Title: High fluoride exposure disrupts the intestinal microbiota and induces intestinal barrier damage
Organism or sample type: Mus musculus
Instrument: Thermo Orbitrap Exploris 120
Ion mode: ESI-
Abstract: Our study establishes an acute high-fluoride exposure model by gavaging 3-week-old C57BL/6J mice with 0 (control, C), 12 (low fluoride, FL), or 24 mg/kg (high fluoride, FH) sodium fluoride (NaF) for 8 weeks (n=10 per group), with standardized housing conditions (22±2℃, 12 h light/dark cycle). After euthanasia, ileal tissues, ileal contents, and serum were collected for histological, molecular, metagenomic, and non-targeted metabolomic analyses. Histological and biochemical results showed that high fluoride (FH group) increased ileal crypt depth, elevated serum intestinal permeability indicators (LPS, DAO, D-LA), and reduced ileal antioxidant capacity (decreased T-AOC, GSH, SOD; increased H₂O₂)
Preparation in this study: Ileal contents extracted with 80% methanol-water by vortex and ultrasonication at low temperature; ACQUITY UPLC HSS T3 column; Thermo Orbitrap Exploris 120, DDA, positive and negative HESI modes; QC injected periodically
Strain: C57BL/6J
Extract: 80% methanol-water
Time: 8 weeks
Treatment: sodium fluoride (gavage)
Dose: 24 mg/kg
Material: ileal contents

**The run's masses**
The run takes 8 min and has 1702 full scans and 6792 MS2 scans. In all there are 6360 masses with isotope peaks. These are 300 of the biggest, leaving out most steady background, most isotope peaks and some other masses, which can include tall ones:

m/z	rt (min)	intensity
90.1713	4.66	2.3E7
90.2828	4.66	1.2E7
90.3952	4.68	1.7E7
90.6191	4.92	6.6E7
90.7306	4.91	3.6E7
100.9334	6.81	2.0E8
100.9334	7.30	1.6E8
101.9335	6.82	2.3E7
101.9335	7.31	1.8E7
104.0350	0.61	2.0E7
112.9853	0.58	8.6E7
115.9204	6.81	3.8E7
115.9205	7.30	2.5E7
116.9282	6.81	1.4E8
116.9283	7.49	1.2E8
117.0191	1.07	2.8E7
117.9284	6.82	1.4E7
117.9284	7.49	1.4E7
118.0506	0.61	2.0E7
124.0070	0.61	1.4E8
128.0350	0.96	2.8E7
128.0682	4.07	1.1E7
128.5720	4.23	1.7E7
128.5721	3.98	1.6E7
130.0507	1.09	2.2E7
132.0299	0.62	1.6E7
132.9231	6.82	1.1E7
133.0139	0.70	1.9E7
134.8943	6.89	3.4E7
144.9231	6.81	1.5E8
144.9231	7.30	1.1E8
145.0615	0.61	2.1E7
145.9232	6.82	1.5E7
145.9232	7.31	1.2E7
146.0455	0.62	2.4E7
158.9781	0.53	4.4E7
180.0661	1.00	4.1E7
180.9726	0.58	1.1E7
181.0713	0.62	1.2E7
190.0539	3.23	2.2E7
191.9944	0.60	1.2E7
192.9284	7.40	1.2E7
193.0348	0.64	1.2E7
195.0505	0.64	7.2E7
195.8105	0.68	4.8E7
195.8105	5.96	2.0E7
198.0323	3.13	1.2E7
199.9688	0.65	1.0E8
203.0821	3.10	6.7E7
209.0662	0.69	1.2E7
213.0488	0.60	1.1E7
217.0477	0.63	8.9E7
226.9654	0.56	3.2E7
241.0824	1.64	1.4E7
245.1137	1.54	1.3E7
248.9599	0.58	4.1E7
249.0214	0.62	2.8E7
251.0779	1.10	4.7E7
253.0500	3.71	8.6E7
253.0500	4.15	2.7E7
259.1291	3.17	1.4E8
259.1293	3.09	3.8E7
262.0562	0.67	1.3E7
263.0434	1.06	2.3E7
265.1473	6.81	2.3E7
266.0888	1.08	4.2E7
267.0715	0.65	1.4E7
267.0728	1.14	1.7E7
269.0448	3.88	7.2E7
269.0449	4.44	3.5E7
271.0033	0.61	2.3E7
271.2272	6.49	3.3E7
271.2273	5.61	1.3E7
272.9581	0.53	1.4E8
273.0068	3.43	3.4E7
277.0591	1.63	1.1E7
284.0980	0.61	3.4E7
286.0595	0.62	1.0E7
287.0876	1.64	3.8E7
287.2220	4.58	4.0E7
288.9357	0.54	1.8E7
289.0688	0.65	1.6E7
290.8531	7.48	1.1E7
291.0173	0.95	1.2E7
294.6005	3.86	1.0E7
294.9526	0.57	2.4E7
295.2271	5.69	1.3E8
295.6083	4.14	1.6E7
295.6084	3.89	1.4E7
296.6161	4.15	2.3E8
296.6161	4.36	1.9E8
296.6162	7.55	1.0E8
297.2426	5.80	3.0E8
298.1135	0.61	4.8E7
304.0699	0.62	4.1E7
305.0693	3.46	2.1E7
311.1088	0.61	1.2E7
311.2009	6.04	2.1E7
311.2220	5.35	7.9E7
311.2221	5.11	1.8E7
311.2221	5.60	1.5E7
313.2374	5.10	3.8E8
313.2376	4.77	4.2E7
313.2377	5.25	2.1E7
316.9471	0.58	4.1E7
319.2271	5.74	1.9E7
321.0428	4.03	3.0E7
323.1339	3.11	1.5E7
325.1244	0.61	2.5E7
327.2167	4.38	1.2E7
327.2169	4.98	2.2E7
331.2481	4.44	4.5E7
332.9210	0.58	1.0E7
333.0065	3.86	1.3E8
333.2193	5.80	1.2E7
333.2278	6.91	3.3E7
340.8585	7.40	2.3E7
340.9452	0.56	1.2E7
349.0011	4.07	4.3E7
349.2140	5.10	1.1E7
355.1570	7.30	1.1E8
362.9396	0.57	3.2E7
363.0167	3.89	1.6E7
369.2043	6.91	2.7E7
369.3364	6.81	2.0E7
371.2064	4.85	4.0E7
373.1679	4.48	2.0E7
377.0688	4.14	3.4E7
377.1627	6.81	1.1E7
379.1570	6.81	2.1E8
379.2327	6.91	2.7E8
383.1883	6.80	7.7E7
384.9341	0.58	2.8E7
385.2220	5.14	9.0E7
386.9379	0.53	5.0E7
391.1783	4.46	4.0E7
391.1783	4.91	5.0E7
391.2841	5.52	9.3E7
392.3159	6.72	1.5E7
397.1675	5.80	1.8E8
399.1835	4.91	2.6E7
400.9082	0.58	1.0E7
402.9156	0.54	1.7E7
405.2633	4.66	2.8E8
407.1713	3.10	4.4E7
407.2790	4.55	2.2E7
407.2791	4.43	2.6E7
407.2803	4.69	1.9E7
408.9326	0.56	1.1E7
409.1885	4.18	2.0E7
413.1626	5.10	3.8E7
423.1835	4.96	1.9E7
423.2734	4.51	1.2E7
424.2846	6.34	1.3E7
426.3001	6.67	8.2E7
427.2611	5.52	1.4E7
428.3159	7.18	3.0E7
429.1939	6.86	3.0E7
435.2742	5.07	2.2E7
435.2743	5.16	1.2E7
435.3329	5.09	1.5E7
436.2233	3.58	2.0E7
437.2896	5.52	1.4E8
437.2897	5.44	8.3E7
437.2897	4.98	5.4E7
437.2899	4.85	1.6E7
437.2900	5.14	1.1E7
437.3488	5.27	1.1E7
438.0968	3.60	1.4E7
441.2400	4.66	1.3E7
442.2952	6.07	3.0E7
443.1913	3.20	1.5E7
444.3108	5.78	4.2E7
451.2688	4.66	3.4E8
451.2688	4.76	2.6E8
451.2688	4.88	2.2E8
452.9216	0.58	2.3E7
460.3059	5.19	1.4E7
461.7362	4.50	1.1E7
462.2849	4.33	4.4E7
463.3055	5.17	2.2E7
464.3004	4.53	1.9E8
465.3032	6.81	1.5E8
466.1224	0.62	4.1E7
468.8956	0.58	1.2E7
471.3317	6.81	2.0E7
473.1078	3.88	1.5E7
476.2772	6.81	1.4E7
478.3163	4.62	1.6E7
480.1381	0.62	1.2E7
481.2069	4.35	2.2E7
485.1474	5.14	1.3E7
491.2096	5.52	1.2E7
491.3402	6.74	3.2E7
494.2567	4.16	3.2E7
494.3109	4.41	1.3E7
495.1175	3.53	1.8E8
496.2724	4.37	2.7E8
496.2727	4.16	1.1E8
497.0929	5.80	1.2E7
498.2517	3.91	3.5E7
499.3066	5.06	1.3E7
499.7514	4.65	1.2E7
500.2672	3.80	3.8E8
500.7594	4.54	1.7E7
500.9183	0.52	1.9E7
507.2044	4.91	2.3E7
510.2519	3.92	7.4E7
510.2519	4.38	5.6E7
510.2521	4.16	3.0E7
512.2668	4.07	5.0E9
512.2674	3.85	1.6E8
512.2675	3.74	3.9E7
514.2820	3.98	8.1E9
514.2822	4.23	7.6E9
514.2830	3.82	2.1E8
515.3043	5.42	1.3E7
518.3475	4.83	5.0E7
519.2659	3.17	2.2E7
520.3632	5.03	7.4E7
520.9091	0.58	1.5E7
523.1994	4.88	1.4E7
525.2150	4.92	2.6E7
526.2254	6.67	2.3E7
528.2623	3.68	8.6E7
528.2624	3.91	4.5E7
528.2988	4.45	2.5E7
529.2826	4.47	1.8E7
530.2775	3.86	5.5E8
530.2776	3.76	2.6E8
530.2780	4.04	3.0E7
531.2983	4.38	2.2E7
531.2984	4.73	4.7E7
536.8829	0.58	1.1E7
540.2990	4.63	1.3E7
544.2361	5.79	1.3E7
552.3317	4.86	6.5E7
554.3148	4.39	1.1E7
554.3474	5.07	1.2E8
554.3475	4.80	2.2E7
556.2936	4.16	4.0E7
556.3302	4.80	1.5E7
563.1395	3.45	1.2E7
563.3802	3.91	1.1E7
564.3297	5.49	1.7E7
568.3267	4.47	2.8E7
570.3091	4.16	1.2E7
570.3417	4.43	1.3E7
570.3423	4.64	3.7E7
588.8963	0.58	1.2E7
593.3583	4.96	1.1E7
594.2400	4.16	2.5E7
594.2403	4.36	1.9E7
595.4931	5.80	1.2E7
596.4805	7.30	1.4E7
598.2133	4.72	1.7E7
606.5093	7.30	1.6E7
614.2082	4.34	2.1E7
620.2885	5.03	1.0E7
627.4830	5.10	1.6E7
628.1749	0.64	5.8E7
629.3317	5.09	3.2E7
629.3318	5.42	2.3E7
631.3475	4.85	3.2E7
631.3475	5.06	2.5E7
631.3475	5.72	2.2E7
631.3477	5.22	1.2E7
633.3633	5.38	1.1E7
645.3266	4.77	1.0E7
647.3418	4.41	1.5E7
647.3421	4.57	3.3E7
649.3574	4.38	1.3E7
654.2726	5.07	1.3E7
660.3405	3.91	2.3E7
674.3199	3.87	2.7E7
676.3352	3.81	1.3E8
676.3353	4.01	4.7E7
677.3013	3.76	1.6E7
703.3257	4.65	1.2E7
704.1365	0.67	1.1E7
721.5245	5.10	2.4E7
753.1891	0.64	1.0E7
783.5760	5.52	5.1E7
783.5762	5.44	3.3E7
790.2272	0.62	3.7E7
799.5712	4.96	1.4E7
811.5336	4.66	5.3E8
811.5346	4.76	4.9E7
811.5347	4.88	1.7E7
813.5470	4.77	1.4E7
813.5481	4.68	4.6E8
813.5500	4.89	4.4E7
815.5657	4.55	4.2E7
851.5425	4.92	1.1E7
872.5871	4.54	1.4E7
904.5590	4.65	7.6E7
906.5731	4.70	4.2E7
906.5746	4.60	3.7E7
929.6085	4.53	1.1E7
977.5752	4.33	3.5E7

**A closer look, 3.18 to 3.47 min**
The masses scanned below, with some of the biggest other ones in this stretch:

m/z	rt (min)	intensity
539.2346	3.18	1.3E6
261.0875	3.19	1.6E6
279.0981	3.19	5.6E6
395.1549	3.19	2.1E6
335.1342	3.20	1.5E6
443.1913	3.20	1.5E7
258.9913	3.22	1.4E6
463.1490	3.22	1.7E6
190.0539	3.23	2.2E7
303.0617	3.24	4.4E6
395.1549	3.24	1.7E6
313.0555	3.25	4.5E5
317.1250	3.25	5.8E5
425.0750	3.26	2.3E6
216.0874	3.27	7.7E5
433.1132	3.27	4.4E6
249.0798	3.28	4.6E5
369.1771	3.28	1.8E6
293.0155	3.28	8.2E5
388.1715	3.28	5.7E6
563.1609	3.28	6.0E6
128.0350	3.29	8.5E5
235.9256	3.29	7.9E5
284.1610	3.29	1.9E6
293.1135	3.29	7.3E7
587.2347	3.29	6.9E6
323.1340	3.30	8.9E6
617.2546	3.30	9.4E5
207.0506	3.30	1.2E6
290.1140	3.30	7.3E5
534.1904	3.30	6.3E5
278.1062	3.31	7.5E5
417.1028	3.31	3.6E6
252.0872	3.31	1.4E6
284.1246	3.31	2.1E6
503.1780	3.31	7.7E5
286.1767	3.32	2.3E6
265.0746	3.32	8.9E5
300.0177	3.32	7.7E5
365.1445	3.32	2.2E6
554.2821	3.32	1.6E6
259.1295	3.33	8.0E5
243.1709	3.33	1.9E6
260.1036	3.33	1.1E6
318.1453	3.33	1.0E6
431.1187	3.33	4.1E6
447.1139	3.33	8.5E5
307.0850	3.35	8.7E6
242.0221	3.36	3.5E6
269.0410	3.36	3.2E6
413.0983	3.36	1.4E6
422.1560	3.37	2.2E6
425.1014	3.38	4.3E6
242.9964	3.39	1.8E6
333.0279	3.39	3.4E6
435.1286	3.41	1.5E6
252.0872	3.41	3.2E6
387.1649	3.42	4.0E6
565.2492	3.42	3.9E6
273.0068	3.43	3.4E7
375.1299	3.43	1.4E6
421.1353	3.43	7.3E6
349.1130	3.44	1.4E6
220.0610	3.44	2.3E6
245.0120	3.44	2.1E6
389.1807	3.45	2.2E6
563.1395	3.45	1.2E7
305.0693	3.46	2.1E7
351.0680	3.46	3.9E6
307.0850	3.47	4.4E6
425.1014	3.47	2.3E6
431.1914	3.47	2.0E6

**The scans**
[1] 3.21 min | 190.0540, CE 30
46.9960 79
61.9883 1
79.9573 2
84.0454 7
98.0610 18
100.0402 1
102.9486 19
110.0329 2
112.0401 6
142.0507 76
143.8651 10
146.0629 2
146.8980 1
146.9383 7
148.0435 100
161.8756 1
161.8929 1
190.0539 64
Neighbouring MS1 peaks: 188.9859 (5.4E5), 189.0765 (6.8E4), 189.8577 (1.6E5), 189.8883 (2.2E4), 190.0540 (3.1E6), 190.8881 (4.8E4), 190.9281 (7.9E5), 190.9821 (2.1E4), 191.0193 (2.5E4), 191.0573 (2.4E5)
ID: Neutral formula C7H13NO3S ([M-H]-); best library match N-acetyl-dl-methionine, SMILES CSCCC(NC(C)=O)C(=O)O. A positional isomer or stereoisomer could give the same spectrum. Belongs to Organic acids and derivatives > Carboxylic acids and derivatives.
Assigned peaks:
46.9960 = CH3S- loss of C6H9NO3
84.0454 = C4H6NO- loss of C3H6O2S
98.0610 = C5H8NO- loss of C2H4O2S
100.0402 = C4H6NO2- loss of C3H6OS
112.0401 = C5H6NO2- loss of C2H6OS
142.0507 = C6H8NO3- loss of CH4S
148.0435 = C5H10NO2S- loss of C2H2O
190.0539 = precursor

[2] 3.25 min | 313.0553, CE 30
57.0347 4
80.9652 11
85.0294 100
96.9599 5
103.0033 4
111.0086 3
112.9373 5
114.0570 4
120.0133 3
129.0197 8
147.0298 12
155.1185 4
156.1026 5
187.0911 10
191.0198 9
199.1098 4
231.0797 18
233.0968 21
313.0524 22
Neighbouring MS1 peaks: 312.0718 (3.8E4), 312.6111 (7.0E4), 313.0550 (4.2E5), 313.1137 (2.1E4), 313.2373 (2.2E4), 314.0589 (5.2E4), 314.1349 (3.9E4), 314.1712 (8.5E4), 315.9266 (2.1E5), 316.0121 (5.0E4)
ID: Ion C13H13O9-, likely [M-H]- of C13H14O9; structure open. A better scan would help confirm this.
Structure candidates for C13H14O9 [M-H]-, most likely first:
2-benzoyloxy-3,4,5-trihydroxyhexanedioic acid, O=C(OC(C(=O)O)C(O)C(O)C(O)C(=O)O)c1ccccc1 42%
none of these 58%
Assigned peaks:
57.0347 = C3H5O-
85.0294 = C4H5O2-
129.0197 = C5H5O4- loss of C8H8O5
147.0298 = C5H7O5- loss of C8H6O4
191.0198 = C6H7O7- loss of C7H6O2
313.0524 = precursor

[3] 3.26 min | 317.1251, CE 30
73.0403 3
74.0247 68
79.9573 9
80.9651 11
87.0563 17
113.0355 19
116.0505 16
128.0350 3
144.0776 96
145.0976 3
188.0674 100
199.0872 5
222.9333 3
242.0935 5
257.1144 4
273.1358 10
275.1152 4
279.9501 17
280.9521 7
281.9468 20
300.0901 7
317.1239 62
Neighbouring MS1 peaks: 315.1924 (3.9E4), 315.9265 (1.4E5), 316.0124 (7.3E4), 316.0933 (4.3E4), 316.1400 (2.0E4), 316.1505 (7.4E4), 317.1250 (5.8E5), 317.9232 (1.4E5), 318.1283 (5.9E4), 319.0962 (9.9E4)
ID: Tentatively NCC(=O)NC(Cc1c[nH]c2ccccc12)C(=O)NCC(=O)O or a related isomer (C15H18N4O4, [M-H]-). Likely class: Carboxylic acids and derivatives.
Assigned peaks:
74.0247 = C2H4NO2-
87.0563 = C3H7N2O-
113.0355 = C4H5N2O2-
116.0505 = C8H6N-
144.0776 = C5H10N3O2- loss of C10H7NO2
188.0674 = C6H10N3O4- loss of C9H7N
199.0872 = C12H11N2O- loss of C3H6N2O3
242.0935 = C13H12N3O2- loss of C2H5NO2
273.1358 = C14H17N4O2- loss of CO2
275.1152 = C13H15N4O3- loss of C2H2O
317.1239 = precursor

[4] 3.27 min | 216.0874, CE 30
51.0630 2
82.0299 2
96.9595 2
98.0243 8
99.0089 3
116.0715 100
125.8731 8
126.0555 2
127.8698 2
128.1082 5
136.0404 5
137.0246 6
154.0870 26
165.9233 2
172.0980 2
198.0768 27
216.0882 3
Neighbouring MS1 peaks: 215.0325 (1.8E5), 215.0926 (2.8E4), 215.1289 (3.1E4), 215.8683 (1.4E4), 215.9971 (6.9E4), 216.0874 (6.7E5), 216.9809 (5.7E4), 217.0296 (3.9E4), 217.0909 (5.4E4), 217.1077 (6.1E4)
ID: Tentatively 2-(3-carboxypropanoylamino)-3-methylbutanoic acid, CC(C)C(NC(=O)CCC(=O)O)C(=O)O (C9H15NO5, [M-H]-). Likely class: Carboxylic acids and derivatives.
Structure candidates for C9H15NO5 [M-H]-, most likely first:
2-(3-carboxypropanoylamino)-3-methylbutanoic acid, CC(C)C(NC(=O)CCC(=O)O)C(=O)O 67%
N-(3-carboxypropanoyl)-norvaline, CCCC(NC(=O)CCC(=O)O)C(=O)O 8%
none of these 25%
Assigned peaks:
98.0243 = C4H4NO2- loss of C5H10O3
116.0715 = C5H10NO2- loss of C4H4O3
128.1082 = C7H14NO- loss of C2O4
136.0404 = C7H6NO2-
137.0246 = C7H5O3-
154.0870 = C8H12NO2- loss of CH2O3
198.0768 = C9H12NO4- loss of H2O
216.0882 = precursor

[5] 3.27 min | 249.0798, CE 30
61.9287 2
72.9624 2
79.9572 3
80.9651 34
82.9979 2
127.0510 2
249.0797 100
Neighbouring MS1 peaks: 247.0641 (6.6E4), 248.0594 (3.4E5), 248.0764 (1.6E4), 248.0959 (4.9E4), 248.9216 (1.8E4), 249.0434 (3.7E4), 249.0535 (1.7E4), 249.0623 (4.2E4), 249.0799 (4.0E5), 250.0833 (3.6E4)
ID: Best ion formula, uncertain: C10H17O5S-. This ion alone may not settle the call.
Assigned peaks:
80.9651 = HO3S- loss of C10H16O2
249.0797 = precursor

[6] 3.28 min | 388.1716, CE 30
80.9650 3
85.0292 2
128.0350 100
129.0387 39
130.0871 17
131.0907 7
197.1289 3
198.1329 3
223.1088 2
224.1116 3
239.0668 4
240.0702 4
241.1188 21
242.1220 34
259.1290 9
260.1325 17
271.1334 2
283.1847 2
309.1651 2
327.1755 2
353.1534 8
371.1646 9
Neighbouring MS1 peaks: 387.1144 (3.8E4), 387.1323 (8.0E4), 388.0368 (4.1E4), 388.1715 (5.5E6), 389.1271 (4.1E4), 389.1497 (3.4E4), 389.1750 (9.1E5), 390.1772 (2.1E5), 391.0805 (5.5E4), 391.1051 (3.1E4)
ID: Ion C16H26N3O8-, likely [M-H]- of C16H27N3O8; structure open.
Assigned peaks:
128.0350 = C5H6NO3-
130.0871 = C6H12NO2-
241.1188 = C11H17N2O4- loss of C5H9NO4
259.1290 = C11H19N2O5- loss of C5H7NO3

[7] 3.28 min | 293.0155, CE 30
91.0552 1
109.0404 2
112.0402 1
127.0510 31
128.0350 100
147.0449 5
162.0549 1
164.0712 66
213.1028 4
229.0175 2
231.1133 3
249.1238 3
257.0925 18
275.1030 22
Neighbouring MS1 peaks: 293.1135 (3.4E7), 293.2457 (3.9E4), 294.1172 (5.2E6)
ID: Formula: undetermined. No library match. The spectrum may be mixed.

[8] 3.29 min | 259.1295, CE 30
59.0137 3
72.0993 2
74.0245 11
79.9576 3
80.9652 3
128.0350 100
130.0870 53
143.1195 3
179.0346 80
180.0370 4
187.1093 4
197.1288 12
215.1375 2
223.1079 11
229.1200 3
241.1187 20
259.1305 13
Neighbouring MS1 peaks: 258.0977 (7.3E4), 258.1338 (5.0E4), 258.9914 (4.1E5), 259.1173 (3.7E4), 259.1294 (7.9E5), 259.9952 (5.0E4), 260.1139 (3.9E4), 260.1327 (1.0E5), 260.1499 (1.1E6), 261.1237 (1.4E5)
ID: Composition C11H19N2O5-; not identified further. Likely class: Carboxylic acids and derivatives.
Assigned peaks:
74.0245 = C2H4NO2- loss of C9H15NO3
128.0350 = C5H6NO3- loss of C6H13NO2
130.0870 = C6H12NO2- loss of C5H7NO3
187.1093 = C8H15N2O3- loss of C3H4O2
197.1288 = C10H17N2O2- loss of CH2O3
223.1079 = C11H15N2O3- loss of 2 H2O
241.1187 = C11H17N2O4- loss of H2O
259.1305 = precursor

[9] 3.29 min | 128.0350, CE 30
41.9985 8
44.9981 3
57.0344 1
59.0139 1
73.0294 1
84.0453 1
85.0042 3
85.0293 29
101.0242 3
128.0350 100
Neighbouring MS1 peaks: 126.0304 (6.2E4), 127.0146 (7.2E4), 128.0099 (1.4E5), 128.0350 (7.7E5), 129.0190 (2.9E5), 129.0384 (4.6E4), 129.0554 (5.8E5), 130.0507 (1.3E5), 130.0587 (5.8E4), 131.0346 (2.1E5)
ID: Composition C5H6NO3-; not identified further. May be an in-source fragment.
Assigned peaks:
41.9985 = CNO- loss of C4H6O2
44.9981 = CHO2- loss of C4H5NO
84.0453 = C4H6NO- loss of CO2
85.0293 = C4H5O2- loss of HNCO
101.0242 = C4H5O3- loss of HCN
128.0350 = precursor

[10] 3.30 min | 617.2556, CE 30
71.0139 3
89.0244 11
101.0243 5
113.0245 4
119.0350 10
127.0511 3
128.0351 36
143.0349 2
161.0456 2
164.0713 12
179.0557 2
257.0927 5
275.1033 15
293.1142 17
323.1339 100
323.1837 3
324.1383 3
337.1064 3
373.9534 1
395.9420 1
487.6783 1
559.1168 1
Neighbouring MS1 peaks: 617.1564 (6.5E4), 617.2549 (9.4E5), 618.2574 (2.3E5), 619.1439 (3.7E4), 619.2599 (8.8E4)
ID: By mass alone: 128.0351 C5H6NO3-, 119.0350 C4H7O4-, 89.0244 C3H5O3-. Formula candidates: C27H41N2O14- 0.26. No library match.

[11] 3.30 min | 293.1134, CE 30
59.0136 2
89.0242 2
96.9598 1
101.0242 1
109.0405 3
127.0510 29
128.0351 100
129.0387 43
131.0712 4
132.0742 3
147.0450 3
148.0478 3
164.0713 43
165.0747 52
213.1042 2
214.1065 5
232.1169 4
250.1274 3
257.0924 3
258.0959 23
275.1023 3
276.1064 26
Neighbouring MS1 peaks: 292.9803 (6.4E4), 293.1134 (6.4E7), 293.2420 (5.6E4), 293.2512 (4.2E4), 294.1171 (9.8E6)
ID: Glutamylphenylalanine, NC(CCC(=O)NC(Cc1ccccc1)C(=O)O)C(=O)O or a close isomer (C14H18N2O5, [M-H]-).
Structure candidates for C14H18N2O5 [M-H]-, most likely first:
Glutamylphenylalanine, NC(CCC(=O)NC(Cc1ccccc1)C(=O)O)C(=O)O 33%
none of these 67%
Assigned peaks:
127.0510 = C5H7N2O2- loss of C9H10O3
128.0351 = C5H6NO3- loss of C9H11NO2
131.0712 = C6H11O3- loss of C8H6N2O2
164.0713 = C9H10NO2- loss of C5H7NO3

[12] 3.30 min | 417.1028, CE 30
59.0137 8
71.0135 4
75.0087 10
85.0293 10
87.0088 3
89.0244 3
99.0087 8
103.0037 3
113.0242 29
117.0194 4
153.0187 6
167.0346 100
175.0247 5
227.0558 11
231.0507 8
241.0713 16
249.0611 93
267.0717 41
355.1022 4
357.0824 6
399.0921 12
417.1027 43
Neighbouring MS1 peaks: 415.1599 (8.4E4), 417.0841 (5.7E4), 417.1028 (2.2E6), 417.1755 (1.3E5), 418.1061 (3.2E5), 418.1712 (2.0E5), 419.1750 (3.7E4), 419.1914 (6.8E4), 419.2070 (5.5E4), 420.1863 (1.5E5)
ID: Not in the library, but it fragments like 6-(3-benzoyloxy-2-hydroxypropoxy)-3,4,5-trihydroxyoxane-2-carboxylic acid (O=C(OCC(O)COC1OC(C(=O)O)C(O)C(O)C1O)c1ccccc1) offset by +46.0055 = +CH2O2. (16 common, 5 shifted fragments) Ion C17H21O12-, neutral C17H22O12. The scaffold is a hypothesis.
Assigned peaks:
59.0137 = C2H3O2-
71.0135 = C3H3O2-
75.0087 = C2H3O3-
85.0293 = C4H5O2-
87.0088 = C3H3O3-
89.0244 = C3H5O3-
99.0087 = C4H3O3-
103.0037 = C3H3O4-
113.0242 = C5H5O3-
117.0194 = C4H5O4-
167.0346 = C8H7O4-
175.0247 = C6H7O6-
231.0507 = C9H11O7- loss of C8H10O5
249.0611 = C9H13O8- loss of C8H8O4
417.1027 = precursor

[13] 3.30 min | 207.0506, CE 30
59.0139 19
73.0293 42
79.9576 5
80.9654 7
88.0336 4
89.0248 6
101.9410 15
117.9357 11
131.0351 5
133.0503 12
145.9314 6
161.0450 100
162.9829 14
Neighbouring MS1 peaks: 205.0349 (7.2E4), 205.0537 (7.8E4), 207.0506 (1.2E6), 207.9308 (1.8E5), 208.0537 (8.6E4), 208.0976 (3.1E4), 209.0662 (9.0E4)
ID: Composition C7H11O7-; not identified further.
Assigned peaks:
59.0139 = C2H3O2- loss of C5H8O5
73.0293 = C3H5O2- loss of C4H6O5
89.0248 = C3H5O3- loss of C4H6O4
131.0351 = C5H7O4- loss of C2H4O3
133.0503 = C5H9O4- loss of C2H2O3
161.0450 = C6H9O5- loss of CH2O2

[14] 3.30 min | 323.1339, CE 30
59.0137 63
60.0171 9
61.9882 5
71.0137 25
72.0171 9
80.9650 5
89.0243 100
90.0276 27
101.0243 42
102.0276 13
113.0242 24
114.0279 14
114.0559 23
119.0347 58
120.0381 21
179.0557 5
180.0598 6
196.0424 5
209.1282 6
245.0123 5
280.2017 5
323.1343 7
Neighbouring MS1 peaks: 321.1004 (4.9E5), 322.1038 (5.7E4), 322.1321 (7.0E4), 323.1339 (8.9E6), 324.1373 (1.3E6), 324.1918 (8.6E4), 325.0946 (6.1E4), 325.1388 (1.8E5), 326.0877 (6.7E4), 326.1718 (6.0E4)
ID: Composition C13H23O9-; not identified further.
Assigned peaks:
59.0137 = C2H3O2-
71.0137 = C3H3O2-
89.0243 = C3H5O3-
101.0243 = C4H5O3-
113.0242 = C5H5O3-
119.0347 = C4H7O4-
179.0557 = C6H11O6- loss of C7H12O3
323.1343 = precursor

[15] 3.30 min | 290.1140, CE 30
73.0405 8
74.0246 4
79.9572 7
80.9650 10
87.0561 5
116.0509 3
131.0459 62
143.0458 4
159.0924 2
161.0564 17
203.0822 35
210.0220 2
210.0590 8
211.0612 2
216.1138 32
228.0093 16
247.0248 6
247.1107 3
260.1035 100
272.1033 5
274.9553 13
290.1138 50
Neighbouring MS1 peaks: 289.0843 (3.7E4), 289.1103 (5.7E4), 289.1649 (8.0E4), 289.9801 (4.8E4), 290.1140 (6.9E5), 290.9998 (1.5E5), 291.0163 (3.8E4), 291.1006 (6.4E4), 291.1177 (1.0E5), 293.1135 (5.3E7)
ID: Composition C14H16N3O4-; not identified further. Likely class: Carboxylic acids and derivatives.
Assigned peaks:
73.0405 = C2H5N2O-
74.0246 = C2H4NO2-
87.0561 = C3H7N2O-
131.0459 = C4H7N2O3- loss of C10H9NO
143.0458 = C5H7N2O3- loss of C9H9NO
161.0564 = C5H9N2O4- loss of C9H7N
203.0822 = C11H11N2O2- loss of C3H5NO2
216.1138 = C12H14N3O- loss of C2H2O3
260.1035 = C13H14N3O3- loss of CH2O
272.1033 = C14H14N3O3- loss of H2O
290.1138 = precursor

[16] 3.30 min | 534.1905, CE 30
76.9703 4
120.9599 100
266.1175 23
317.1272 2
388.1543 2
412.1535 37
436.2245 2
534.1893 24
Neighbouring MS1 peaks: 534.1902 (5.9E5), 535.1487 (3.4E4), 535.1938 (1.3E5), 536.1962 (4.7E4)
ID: Formula candidates: C25H32N3O8S- 0.74. If right, neutral C25H33N3O8S, [M-H]-. Assuming C25H32N3O8S-: peaks explained: 412.1535 C18H26N3O6S-, 120.9599 C2HO4S-. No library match.

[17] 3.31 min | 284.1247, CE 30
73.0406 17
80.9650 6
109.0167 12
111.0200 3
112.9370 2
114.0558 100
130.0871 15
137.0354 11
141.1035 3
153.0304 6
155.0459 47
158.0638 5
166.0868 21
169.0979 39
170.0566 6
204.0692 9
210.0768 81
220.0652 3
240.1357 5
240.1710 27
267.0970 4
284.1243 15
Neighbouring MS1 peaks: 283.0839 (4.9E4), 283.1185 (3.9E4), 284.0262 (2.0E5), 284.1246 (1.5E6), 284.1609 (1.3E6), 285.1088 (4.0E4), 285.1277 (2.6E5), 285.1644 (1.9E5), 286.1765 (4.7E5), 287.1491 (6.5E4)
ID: Ion C12H18N3O5-, likely [M-H]- of C12H19N3O5; structure open. The spectrum may be mixed.
Assigned peaks:
73.0406 = C2H5N2O-
109.0167 = C5H3NO2-•
114.0558 = C5H8NO2- loss of C7H10N2O3
130.0871 = C6H12NO2- loss of C6H6N2O3
137.0354 = C6H5N2O2- loss of C6H13NO3
153.0304 = C6H5N2O3- loss of C6H13NO2
155.0459 = C6H7N2O3- loss of C6H11NO2
166.0868 = C9H12NO2- loss of C3H6N2O3
169.0979 = C8H13N2O2- loss of C4H5NO3
170.0566 = C6H8N3O3- loss of C6H10O2
210.0768 = C10H12NO4- loss of C2H6N2O
240.1357 = C11H18N3O3- loss of CO2
284.1243 = precursor

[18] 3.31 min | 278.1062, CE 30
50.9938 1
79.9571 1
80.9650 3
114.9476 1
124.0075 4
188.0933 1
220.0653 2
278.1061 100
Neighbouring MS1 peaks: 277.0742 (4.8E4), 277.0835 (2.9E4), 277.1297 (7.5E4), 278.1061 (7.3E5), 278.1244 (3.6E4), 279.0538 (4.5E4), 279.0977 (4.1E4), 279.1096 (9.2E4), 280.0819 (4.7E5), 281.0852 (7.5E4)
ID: Ion C11H20NO5S-, likely [M-H]- of C11H21NO5S; structure open. Likely class: Fatty Acyls.
Assigned peaks:
80.9650 = HO3S- loss of C11H19NO2
124.0075 = C2H6NO3S- loss of C9H14O2
188.0933 = C8H14NO4- loss of C3H6OS
220.0653 = C8H14NO4S- loss of C3H6O
278.1061 = precursor

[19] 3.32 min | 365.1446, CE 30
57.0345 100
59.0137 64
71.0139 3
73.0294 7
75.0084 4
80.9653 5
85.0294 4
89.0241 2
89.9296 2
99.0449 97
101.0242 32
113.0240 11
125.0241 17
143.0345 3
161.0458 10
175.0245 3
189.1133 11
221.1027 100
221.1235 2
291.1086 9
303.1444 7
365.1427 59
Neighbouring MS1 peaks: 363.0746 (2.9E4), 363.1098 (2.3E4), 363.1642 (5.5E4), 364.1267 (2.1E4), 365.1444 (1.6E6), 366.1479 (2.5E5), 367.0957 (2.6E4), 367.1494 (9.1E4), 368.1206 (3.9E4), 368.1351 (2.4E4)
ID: Tentatively CC(C)OC1OC(COC(=O)CC(C)(O)CC(=O)O)C(O)C(O)C1O or a related isomer (C15H26O10, [M-H]-). Likely class: Saccharolipids.
Structure candidates for C15H26O10 [M-H]-, most likely first:
CC(C)OC1OC(COC(=O)CC(C)(O)CC(=O)O)C(O)C(O)C1O 26%
CC(C)OC1OC(CO)C(OC(=O)CC(C)(O)CC(=O)O)C(O)C1O 8%
none of these 66%
Assigned peaks:
57.0345 = C3H5O-
59.0137 = C2H3O2-
73.0294 = C3H5O2-
85.0294 = C4H5O2-
99.0449 = C5H7O2-
101.0242 = C4H5O3-
113.0240 = C5H5O3-
125.0241 = C6H5O3-
161.0458 = C6H9O5-
189.1133 = C9H17O4- loss of C6H8O6
221.1027 = C9H17O6- loss of C6H8O4
291.1086 = C12H19O8- loss of C3H6O2
303.1444 = C14H23O7- loss of CH2O3
365.1427 = precursor

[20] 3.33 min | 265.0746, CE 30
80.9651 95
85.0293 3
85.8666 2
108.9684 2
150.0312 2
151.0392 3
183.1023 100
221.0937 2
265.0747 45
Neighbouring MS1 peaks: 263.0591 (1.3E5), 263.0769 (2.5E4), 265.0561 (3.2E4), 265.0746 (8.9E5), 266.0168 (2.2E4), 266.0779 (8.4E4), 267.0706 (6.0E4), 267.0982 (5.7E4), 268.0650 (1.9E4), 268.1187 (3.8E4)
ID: Composition C10H17O6S-; not identified further.
Assigned peaks:
80.9651 = HO3S- loss of C10H16O3
183.1023 = C10H15O3- loss of H2O3S
265.0747 = precursor

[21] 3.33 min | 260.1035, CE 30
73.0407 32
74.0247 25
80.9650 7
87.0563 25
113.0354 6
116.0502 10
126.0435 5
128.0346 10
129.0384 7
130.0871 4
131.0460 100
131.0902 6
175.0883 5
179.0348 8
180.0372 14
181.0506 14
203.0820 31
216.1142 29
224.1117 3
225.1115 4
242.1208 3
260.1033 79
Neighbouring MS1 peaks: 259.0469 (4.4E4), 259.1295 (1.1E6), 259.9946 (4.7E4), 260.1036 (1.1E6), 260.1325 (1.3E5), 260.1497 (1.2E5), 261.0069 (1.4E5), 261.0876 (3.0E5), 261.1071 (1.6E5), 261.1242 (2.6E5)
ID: Composition C13H14N3O3-; not identified further. Likely class: Carboxylic acids and derivatives.
Assigned peaks:
73.0407 = C2H5N2O- loss of C11H9NO2
74.0247 = C2H4NO2- loss of C11H10N2O
87.0563 = C3H7N2O- loss of C10H7NO2
113.0354 = C4H5N2O2- loss of C9H9NO
116.0502 = C8H6N- loss of C5H8N2O3
128.0346 = C5H6NO3- loss of C8H8N2
131.0460 = C4H7N2O3- loss of C9H7N
175.0883 = C10H11N2O- loss of C3H3NO2
203.0820 = C11H11N2O2- loss of C2H3NO
216.1142 = C12H14N3O- loss of CO2
260.1033 = precursor

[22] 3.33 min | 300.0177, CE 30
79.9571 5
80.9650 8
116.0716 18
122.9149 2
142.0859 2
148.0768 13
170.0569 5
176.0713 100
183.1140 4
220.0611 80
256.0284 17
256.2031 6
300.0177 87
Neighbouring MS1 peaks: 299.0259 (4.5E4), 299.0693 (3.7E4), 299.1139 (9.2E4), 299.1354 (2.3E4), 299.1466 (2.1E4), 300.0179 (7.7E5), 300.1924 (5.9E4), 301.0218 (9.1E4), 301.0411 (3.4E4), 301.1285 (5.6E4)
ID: Ion C11H10NO7S-, likely [M-H]- of C11H11NO7S; structure open. Likely class: Carboxylic acids and derivatives.
Structure candidates for C11H11NO7S [M-H]-, most likely first:
2-[[(E)-3-(3-sulfooxyphenyl)prop-2-enoyl]amino]acetic acid, O=C(O)CNC(=O)C=Cc1cccc(OS(=O)(=O)O)c1 50%
none of these 50%
Assigned peaks:
80.9650 = HO3S-
148.0768 = C9H10NO- loss of C2O6S
176.0713 = C10H10NO2- loss of CO5S
220.0611 = C11H10NO4- loss of SO3
256.0284 = C10H10NO5S- loss of CO2
300.0177 = precursor

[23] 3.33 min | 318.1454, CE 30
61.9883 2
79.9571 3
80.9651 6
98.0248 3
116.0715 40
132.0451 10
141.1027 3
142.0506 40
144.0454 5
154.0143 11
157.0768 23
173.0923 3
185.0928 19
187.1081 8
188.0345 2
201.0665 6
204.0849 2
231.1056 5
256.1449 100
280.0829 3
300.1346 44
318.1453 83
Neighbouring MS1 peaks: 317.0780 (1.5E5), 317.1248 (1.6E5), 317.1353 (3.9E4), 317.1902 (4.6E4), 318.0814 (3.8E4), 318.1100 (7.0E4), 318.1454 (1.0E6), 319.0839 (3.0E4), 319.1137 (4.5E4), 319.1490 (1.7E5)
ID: Ion C16H20N3O4-, likely [M-H]- of C16H21N3O4; structure open. Likely class: Carboxylic acids and derivatives.
Structure candidates for C16H21N3O4 [M-H]-, most likely first:
CC(C)C(NC(=O)C(N)CC1C(=O)Nc2ccccc21)C(=O)O 10%
none of these 90%
Assigned peaks:
116.0715 = C5H10NO2-
132.0451 = C8H6NO- loss of C8H14N2O3
142.0506 = C6H8NO3- loss of C10H12N2O
144.0454 = C9H6NO- loss of C7H14N2O3
154.0143 = C6H4NO4- loss of C10H16N2
157.0768 = C10H9N2- loss of C6H11NO4
185.0928 = C8H13N2O3- loss of C8H7NO
187.1081 = C8H15N2O3- loss of C8H5NO
201.0665 = C11H9N2O2- loss of C5H11NO2
256.1449 = C15H18N3O- loss of CH2O3
300.1346 = C16H18N3O3- loss of H2O
318.1453 = precursor

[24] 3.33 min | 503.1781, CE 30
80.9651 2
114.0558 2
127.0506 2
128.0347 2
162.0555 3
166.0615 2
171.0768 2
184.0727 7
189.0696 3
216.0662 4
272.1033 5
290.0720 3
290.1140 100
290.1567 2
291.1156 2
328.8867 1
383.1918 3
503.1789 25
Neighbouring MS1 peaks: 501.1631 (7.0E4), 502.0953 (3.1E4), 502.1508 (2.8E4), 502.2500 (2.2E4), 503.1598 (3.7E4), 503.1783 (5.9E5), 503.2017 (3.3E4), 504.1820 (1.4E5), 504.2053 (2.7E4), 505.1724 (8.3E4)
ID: Formula candidates: C24H31N4O4S2- 0.35. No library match.

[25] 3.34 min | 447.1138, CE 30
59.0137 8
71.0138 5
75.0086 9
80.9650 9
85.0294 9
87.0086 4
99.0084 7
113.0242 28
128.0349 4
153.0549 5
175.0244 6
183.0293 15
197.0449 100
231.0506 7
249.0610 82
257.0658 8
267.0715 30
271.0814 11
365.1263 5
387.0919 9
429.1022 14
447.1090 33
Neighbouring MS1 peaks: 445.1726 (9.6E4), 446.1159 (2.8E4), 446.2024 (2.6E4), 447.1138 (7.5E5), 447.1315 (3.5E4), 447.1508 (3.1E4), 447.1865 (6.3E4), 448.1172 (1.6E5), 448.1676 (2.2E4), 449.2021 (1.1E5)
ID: Composition C18H23O13-; not identified further.
Assigned peaks:
59.0137 = C2H3O2-
71.0138 = C3H3O2-
75.0086 = C2H3O3-
85.0294 = C4H5O2-
87.0086 = C3H3O3-
99.0084 = C4H3O3-
113.0242 = C5H5O3-
153.0549 = C8H9O3-
175.0244 = C6H7O6-
183.0293 = C8H7O5-
197.0449 = C9H9O5-
231.0506 = C9H11O7-
249.0610 = C9H13O8- loss of C9H10O5
257.0658 = C11H13O7- loss of C7H10O6
267.0715 = C9H15O9- loss of C9H8O4
271.0814 = C12H15O7- loss of C6H8O6
387.0919 = C16H19O11- loss of C2H4O2
429.1022 = C18H21O12- loss of H2O
447.1090 = precursor

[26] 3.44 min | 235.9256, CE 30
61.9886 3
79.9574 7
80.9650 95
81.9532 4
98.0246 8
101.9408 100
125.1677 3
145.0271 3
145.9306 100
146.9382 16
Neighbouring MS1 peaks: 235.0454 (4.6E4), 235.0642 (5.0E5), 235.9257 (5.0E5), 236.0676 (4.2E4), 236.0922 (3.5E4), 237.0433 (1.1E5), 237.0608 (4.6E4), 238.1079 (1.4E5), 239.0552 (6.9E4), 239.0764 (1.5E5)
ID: Reads as inorganic or metal-containing ion.

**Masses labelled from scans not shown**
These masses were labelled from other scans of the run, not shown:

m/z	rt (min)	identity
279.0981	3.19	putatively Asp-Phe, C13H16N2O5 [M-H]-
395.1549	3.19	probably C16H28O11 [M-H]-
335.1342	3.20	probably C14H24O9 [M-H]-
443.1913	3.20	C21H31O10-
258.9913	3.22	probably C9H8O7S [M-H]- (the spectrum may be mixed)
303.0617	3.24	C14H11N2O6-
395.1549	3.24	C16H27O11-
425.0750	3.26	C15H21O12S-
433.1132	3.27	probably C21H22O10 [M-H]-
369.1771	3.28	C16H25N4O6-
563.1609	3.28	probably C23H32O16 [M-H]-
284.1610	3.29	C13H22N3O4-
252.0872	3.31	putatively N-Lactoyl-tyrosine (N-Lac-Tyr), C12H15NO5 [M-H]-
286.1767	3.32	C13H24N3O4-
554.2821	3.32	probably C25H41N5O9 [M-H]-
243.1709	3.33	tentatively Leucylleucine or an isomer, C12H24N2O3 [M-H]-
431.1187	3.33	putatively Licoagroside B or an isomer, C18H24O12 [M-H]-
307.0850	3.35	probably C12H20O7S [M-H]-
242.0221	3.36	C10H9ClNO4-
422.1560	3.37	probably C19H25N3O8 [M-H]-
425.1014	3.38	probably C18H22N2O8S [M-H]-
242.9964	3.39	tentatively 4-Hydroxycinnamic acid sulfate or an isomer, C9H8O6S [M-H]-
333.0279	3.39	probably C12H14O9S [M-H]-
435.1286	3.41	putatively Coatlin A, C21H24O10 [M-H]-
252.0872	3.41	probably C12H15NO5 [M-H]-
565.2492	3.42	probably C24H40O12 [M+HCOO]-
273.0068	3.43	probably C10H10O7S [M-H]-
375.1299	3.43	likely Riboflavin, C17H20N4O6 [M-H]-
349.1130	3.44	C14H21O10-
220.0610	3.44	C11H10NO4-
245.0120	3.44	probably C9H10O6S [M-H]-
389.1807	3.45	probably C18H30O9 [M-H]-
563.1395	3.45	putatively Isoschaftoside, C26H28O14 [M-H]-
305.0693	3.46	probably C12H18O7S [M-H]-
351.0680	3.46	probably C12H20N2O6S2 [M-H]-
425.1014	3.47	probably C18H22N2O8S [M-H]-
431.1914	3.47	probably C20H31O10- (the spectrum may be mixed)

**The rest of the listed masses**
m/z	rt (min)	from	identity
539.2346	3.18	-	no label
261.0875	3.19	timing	probably [M-H-H2O]- of the molecule that gives 279.0981 (putatively Asp-Phe)
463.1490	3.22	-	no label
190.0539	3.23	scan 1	putatively N-acetyl-dl-methionine, C7H13NO3S [M-H]-
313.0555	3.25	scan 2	probably C13H14O9 [M-H]-
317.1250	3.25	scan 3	tentatively NCC(=O)NC(Cc1c[nH]c2ccccc12)C(=O)NCC(=O)O or an isomer, C15H18N4O4 [M-H]-
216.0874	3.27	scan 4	tentatively 2-(3-carboxypropanoylamino)-3-methylbutanoic acid, C9H15NO5 [M-H]-
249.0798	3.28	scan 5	tentatively C10H17O5S-
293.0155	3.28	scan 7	no label
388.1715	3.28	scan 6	probably C16H27N3O8 [M-H]-
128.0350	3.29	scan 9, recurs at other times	C5H6NO3- (perhaps background, or a peak's tail)
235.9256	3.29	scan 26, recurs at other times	probably an inorganic or metal-containing ion (perhaps background, or a peak's tail)
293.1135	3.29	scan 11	Glutamylphenylalanine or an isomer, C14H18N2O5 [M-H]-
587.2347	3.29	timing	probably [2M-H]- of the molecule that gives 293.1135 (Glutamylphenylalanine or an isomer)
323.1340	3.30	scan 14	C13H23O9-
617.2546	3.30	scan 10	no label
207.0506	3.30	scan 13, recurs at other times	C7H11O7- (perhaps background, or a peak's tail)
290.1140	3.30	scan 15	C14H16N3O4-
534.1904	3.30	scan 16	no label
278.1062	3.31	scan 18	probably C11H21NO5S [M-H]-
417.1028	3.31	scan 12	C17H21O12-
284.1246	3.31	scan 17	probably C12H19N3O5 [M-H]- (the spectrum may be mixed)
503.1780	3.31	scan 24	no label
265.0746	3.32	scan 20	C10H17O6S-
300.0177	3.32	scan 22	probably C11H11NO7S [M-H]-
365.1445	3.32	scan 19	tentatively CC(C)OC1OC(COC(=O)CC(C)(O)CC(=O)O)C(O)C(O)C1O or an isomer, C15H26O10 [M-H]-
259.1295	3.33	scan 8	C11H19N2O5-
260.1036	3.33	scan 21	C13H14N3O3-
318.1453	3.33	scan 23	probably C16H21N3O4 [M-H]-
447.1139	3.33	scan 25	C18H23O13-
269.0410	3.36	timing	probably [M+NO3]- of the molecule that gives 242.0221 (C10H9NO4)
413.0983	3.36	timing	probably [2M-H]- of the molecule that gives 242.0221 (C10H9NO4)
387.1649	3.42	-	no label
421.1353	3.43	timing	probably [M+HCOO]- of the molecule that gives 375.1299 (likely Riboflavin)
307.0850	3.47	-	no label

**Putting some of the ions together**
- At 3.19 min, 2 masses probably come from one molecule, putatively Asp-Phe (C13H16N2O5): 279.0981 [M-H]- and 261.0875 [M-H-H2O]-.
- At 3.29 min, 2 masses probably come from one molecule, Glutamylphenylalanine or an isomer (C14H18N2O5): 293.1135 [M-H]- and 587.2347 [2M-H]-.
- At 3.36 min, 3 masses probably come from one molecule, C10H9NO4: 242.0221 [M+Cl]-, 269.0410 [M+NO3]- and 413.0983 [2M-H]-.
- At 3.43 min, 2 masses probably come from one molecule, likely Riboflavin (C17H20N4O6): 375.1299 [M-H]- and 421.1353 [M+HCOO]-.